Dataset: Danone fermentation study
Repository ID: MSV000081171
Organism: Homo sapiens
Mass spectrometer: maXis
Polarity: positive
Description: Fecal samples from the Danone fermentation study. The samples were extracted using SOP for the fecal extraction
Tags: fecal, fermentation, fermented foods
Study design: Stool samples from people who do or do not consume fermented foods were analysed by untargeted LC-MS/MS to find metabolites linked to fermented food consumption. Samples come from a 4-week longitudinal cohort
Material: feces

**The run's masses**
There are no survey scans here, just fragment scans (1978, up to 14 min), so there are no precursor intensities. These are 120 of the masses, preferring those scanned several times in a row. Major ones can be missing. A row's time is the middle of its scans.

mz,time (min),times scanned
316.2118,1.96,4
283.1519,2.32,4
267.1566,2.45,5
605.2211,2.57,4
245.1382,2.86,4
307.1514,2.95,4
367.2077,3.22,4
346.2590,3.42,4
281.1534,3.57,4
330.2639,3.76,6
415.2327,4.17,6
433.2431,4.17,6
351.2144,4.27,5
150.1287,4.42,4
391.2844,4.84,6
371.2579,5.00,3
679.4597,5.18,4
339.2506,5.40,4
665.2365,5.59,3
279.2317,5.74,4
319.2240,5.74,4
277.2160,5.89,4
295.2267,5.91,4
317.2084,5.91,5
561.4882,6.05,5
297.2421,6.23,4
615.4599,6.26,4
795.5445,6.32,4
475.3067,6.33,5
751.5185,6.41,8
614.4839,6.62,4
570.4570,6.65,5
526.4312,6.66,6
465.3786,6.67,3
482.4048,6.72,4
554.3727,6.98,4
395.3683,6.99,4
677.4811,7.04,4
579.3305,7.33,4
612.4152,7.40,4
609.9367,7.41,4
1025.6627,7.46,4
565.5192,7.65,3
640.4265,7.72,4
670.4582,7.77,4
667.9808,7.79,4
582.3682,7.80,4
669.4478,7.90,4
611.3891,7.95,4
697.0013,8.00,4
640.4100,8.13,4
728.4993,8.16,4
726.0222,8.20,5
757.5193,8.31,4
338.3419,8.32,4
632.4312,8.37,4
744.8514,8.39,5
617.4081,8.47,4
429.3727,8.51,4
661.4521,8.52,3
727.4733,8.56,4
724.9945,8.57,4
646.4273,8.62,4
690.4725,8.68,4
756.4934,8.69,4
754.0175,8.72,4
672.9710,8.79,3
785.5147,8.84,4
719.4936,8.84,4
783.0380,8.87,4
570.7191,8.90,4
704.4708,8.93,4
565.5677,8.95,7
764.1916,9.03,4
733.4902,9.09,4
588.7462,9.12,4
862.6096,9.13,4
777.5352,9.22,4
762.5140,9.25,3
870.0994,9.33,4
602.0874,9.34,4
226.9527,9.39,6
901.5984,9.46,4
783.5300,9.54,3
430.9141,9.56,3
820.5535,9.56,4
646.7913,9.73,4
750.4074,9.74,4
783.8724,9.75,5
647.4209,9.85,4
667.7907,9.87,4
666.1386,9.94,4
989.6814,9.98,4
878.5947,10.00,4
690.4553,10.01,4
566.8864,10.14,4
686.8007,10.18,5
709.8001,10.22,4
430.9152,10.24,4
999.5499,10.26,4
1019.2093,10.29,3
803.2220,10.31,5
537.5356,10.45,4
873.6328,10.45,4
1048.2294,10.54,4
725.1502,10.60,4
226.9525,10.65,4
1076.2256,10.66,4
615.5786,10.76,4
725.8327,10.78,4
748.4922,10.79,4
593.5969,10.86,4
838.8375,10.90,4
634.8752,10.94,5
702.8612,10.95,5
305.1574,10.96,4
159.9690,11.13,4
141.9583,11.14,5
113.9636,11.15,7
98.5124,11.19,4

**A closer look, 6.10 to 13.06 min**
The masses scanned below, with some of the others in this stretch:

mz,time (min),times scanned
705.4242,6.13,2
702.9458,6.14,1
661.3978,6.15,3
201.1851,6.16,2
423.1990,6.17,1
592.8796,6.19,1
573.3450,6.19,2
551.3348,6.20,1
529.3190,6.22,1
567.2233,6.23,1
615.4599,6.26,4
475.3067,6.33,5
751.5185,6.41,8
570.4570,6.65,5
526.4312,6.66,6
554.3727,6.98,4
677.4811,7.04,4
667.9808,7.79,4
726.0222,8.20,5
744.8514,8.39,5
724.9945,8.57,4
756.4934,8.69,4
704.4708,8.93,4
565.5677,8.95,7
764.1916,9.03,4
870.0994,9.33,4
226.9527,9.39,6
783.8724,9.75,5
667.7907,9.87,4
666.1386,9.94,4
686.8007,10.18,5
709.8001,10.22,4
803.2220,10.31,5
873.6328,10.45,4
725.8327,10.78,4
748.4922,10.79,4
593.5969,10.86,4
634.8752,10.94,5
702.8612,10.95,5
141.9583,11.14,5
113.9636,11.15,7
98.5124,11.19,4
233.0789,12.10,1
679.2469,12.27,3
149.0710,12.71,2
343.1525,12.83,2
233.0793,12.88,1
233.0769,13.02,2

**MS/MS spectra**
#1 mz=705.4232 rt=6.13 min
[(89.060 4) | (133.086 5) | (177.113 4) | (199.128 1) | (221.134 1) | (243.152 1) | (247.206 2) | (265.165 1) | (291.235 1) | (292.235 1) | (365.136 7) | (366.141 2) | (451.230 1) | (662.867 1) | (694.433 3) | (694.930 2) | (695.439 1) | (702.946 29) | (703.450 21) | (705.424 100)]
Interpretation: Small ions: 133.086 C6H13O3+, 89.060 C4H9O2+. Commonly read as 133.086 (polyethylene glycol unit), though other structures fit. Formula: undetermined. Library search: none.

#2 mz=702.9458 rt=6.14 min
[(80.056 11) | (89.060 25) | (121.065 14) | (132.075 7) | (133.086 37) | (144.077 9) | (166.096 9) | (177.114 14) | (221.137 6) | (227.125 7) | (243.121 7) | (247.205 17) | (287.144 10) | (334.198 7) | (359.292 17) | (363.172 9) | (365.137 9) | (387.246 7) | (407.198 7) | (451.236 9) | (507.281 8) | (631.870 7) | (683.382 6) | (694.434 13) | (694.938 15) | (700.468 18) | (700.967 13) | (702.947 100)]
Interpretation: Small ions: 133.086 C6H13O3+, 121.065 C8H9O+, 89.060 C4H9O2+. Commonly read as 133.086 (polyethylene glycol unit), 89.060 (polyethylene glycol unit), though other structures fit. Formula: undetermined. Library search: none.

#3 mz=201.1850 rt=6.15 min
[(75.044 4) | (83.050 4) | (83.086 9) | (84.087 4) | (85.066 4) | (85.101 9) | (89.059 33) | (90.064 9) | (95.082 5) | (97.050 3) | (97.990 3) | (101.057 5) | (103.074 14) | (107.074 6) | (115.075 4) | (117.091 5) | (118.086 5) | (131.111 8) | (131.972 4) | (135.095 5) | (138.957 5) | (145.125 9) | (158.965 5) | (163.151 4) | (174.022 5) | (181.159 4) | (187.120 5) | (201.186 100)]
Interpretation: Likely formula C12H24O2 ([M+H]+, ion C12H25O2+).

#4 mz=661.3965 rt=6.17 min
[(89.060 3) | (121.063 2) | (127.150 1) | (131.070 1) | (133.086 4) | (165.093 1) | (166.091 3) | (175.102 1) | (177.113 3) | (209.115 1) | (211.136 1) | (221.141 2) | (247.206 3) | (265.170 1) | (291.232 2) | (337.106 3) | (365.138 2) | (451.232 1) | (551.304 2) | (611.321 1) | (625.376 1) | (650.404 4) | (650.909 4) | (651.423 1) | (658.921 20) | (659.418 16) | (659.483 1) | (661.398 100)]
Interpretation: Best ion formula, uncertain: C30H61O15+.

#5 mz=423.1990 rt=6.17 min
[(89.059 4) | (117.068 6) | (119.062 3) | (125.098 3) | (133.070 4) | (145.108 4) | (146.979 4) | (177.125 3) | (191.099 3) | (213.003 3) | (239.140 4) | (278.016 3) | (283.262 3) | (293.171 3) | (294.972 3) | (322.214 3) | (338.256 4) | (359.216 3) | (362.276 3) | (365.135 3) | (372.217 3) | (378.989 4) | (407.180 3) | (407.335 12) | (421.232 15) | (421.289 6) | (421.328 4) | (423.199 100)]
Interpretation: Best ion formula, uncertain: C20H32NaO8+. A better scan would help confirm this.

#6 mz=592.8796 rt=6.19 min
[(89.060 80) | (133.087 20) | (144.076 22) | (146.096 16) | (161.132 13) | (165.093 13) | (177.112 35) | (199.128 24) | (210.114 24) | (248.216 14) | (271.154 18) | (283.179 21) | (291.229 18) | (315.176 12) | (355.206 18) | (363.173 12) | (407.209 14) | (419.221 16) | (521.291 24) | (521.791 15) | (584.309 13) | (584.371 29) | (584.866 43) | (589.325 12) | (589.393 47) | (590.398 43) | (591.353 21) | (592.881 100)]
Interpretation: Small ions: 161.132 C12H17+, 146.096 C10H12N+, 144.076 C5H10N3O2+, 89.060 C4H9O2+. Commonly read as 89.060 (polyethylene glycol unit), though other structures fit. Formula: undetermined. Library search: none.

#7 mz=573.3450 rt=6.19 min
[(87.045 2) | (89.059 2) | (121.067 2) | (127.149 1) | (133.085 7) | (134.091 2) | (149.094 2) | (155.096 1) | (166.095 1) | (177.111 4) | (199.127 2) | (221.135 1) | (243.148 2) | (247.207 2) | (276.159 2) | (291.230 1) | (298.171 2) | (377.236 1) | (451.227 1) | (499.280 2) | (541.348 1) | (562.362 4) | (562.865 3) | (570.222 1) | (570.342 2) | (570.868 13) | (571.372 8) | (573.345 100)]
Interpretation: Small ions: 127.149 C9H19+, 89.059 C4H9O2+, 87.045 C4H7O2+. Commonly read as 89.059 (polyethylene glycol unit), though other structures fit. Formula: undetermined. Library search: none.

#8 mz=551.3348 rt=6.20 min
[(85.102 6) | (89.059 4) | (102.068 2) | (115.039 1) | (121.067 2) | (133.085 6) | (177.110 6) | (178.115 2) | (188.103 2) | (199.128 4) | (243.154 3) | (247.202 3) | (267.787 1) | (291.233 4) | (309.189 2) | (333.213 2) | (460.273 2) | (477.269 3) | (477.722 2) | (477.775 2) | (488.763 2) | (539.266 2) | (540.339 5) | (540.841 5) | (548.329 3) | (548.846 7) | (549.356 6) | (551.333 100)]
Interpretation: Losses from the precursor: C3H9NO2 to 460.273. Small ions: 115.039 C5H7O3+, 89.059 C4H9O2+, 85.102 C6H13+. Commonly read as 89.059 (polyethylene glycol unit), though other structures fit. Formula: undetermined. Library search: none.

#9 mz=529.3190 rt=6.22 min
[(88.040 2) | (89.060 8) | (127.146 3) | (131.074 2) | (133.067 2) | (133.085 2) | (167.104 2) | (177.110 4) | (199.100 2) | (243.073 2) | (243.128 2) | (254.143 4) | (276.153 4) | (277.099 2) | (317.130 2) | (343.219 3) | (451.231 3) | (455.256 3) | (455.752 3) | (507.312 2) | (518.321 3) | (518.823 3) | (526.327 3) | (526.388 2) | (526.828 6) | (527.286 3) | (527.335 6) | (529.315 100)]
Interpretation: Best ion formula, uncertain: C31H45O7+. A better scan would help confirm this.

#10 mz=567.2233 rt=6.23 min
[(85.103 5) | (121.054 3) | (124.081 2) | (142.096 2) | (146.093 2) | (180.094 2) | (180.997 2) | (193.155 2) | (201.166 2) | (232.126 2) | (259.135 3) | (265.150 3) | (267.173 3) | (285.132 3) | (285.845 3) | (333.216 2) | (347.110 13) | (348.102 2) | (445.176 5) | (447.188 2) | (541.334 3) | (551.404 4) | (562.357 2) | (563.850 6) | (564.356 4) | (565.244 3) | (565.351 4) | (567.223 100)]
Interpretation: Best ion formula, uncertain: C29H36NaO10+. A better scan would help confirm this.

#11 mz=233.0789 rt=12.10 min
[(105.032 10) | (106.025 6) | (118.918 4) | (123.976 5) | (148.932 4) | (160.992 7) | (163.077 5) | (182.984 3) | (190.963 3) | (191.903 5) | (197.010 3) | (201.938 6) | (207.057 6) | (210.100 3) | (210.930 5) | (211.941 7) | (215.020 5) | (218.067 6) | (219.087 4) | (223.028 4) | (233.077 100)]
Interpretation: Best ion formula, uncertain: C11H14NaO4+. A better scan would help confirm this.

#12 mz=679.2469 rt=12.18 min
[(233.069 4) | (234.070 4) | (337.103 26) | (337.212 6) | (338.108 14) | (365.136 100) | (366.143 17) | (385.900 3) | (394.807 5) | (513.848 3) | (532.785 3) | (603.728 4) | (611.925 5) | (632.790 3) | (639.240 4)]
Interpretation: Likely formula C35H34N8O5S ([M+H]+, ion C35H35N8O5S+). A better scan would help confirm this.
Ranked candidates for C35H34N8O5S [M+H]+:
- [C-]#[N+]C(=Cc1cc2c(s1)-c1ccc(N(C)CCOC(=O)NCc3ccc(COc4nc(N)nc5nc[nH]c45)cc3)cc1C2(C)C)C(=O)OC (28%)
- COC(=O)C(C#N)=Cc1cc2c(s1)-c1ccc(N(C)CCOC(=O)NCc3ccc(COc4nc(N)nc5nc[nH]c45)cc3)cc1C2(C)C (15%)
- other (57%)

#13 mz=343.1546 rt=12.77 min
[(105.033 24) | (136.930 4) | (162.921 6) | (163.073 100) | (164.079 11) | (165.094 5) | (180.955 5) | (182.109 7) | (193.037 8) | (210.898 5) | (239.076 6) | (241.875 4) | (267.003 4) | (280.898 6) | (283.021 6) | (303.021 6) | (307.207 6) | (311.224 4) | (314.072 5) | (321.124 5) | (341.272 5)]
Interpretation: The ion is C20H23O5+. A better scan would help confirm this. Some main peaks are unassigned, so the spectrum may be mixed.

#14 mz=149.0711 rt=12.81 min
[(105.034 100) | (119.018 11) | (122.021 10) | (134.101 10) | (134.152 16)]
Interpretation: Likely formula C8H8N2O ([M+H]+, ion C8H9N2O+).
Ranked candidates for C8H8N2O [M+H]+:
- 2-hydrazinylidene-1-phenylethanone, NN=CC(=O)c1ccccc1 (11%)
- 4a,8a-dihydro-3H-quinazolin-4-one, O=C1NC=NC2C=CC=CC12 (4%)
- other (85%)

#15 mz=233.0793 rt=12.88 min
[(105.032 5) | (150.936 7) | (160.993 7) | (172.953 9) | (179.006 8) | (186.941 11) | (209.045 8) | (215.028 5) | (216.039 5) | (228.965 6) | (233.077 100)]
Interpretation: Best ion formula, uncertain: C11H14NaO4+. A better scan would help confirm this.

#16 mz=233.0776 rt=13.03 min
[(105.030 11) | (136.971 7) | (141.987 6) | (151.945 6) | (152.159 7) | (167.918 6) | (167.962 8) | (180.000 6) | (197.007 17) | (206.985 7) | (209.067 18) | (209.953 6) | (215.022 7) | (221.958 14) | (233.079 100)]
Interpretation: Best ion formula, uncertain: C11H14NaO4+. This ion alone may not settle the call.

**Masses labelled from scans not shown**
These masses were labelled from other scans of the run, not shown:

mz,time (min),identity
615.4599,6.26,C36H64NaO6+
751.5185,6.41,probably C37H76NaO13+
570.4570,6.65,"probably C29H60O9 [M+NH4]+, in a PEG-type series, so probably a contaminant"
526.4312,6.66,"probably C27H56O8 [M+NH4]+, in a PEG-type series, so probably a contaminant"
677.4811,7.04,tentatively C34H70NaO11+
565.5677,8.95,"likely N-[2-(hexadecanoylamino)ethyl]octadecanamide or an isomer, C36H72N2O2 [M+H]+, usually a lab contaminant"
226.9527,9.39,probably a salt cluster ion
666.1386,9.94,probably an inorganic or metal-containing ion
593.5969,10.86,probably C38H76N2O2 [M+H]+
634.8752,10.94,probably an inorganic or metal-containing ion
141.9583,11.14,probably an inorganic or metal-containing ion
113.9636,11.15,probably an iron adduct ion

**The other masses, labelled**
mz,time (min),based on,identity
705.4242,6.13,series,"probably an ethoxylated polymer, in a series with steps of C2H4O"
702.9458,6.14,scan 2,no label
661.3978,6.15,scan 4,"tentatively C30H61O15+, in a PEG-type series, so probably a contaminant"
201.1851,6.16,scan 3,probably C12H24O2 [M+H]+
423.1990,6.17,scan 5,tentatively C20H32NaO8+
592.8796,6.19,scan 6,no label
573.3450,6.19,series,"probably an ethoxylated polymer, in a series with steps of C2H4O"
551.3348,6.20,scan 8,no label
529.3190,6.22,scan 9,"tentatively C31H45O7+, in a PEG-type series, so probably a contaminant"
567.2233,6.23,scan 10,tentatively C29H36NaO10+
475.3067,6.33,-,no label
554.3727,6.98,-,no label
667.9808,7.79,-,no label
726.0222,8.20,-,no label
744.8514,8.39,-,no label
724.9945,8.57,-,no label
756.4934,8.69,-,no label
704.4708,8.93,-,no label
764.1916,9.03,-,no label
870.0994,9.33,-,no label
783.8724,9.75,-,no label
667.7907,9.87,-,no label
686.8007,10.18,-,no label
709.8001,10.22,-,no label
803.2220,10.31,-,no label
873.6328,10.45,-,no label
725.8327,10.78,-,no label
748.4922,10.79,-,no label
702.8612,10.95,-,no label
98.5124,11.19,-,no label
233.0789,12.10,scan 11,tentatively C11H14NaO4+
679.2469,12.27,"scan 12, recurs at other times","probably C35H34N8O5S [M+H]+ (perhaps background, or a peak's tail)"
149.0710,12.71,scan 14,probably C8H8N2O [M+H]+
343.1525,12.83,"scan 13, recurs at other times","probably C20H23O5+ (the spectrum may be mixed) (perhaps background, or a peak's tail)"
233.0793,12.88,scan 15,tentatively C11H14NaO4+
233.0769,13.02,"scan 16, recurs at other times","tentatively C11H14NaO4+ (perhaps background, or a peak's tail)"